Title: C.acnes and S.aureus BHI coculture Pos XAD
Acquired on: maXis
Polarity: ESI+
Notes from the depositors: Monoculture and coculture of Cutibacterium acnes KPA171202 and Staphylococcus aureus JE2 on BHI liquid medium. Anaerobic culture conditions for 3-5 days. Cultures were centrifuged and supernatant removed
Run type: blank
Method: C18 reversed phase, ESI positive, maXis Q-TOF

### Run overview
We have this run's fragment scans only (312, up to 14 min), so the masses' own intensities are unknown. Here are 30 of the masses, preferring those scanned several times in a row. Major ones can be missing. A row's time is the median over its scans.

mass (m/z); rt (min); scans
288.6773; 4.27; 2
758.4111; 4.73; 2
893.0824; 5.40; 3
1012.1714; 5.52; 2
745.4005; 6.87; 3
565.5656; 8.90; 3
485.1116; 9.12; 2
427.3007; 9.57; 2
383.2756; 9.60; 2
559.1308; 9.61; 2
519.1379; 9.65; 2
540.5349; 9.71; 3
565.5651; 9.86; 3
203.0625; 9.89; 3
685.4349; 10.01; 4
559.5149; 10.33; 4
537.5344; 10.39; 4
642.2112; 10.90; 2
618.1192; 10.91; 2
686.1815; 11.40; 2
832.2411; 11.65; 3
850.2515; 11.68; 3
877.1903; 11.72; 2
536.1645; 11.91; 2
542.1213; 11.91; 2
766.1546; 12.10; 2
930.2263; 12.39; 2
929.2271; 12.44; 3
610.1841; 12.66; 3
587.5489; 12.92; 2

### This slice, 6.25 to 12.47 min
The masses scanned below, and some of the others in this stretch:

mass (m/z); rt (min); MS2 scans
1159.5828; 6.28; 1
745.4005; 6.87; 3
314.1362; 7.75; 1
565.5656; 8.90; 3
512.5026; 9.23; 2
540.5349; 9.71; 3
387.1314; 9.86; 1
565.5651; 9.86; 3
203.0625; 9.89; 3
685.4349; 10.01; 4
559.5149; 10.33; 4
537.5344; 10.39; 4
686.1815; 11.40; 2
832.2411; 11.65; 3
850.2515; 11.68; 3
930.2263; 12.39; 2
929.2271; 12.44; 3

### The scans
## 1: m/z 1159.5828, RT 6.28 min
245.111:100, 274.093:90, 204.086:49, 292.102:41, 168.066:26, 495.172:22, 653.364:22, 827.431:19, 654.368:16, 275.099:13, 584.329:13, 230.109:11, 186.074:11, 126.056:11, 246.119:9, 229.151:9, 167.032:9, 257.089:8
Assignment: Tentative composition C52H91N2O26+. (p = 0.58).
Peak assignments:
827.431 = C37H67N2O18+
654.368 = C30H56NO14+
292.102 = C11H18NO8+
274.093 = C14H14N2O4+•
245.111 = C10H17N2O5+
230.109 = C18H14+•
204.086 = C8H14NO5+
168.066 = C8H10NO3+

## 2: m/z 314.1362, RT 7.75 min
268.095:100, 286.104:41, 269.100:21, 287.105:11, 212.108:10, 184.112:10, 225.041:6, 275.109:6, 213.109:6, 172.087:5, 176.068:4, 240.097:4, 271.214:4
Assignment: Likely Coumarin 314, CCOC(=O)c1cc2cc3c4c(c2oc1=O)CCCN4CCC3 (C18H19NO4, [M+H]+). A better scan would help confirm this. (p = 0.76).
Structure candidates for C18H19NO4 [M+H]+, most likely first:
Coumarin 314, CCOC(=O)c1cc2cc3c4c(c2oc1=O)CCCN4CCC3, p=0.76
something else, p=0.24
Peak assignments:
268.095 = C16H14NO3+
212.108 = C14H14NO+
184.112 = C13H14N+

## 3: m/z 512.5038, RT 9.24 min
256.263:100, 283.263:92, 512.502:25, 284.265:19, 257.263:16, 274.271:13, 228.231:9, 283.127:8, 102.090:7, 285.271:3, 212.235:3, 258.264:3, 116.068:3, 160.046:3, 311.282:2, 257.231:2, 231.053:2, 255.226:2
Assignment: Tentative composition C32H66NO3+. A better scan would help confirm this. (p = 0.85).
Peak assignments:
512.502 = precursor
283.263 = C18H35O2+
256.263 = C16H34NO+
228.231 = C14H30NO+
102.090 = C5H12NO+

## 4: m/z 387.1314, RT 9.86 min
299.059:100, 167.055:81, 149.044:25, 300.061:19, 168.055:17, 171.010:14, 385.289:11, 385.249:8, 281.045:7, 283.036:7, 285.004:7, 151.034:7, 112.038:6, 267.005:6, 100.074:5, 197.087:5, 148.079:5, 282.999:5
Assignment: Likely siloxane background ion. (p = 0.95)

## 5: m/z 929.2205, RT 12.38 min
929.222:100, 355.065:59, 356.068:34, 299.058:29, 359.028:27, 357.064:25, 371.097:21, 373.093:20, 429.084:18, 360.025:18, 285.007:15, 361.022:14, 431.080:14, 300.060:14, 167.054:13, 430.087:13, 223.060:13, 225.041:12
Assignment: Likely siloxane background ion. (p = 0.95)

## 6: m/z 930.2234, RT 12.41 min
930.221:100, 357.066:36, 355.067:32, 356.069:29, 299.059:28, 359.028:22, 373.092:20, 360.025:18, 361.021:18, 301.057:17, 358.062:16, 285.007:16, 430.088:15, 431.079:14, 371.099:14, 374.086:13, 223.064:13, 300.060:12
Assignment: Likely siloxane background ion. A better scan would help confirm this. (p = 0.93)

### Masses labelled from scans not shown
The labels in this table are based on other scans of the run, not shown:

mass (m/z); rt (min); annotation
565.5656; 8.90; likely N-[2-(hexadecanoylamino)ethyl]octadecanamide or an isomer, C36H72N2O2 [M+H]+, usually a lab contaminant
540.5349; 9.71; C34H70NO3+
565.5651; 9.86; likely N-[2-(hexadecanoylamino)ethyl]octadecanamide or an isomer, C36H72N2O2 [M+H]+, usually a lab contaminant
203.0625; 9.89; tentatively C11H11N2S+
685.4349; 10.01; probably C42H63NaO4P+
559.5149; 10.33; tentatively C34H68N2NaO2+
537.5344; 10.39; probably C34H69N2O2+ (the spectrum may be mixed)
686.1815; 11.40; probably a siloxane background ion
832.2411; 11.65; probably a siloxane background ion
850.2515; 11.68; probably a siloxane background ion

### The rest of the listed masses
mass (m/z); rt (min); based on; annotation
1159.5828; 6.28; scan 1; tentatively C52H91N2O26+
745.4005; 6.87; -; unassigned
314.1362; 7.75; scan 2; likely Coumarin 314, C18H19NO4 [M+H]+, usually a lab contaminant
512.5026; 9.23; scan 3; tentatively C32H66NO3+
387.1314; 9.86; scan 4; probably a siloxane background ion
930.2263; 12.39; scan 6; probably a siloxane background ion
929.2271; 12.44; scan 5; probably a siloxane background ion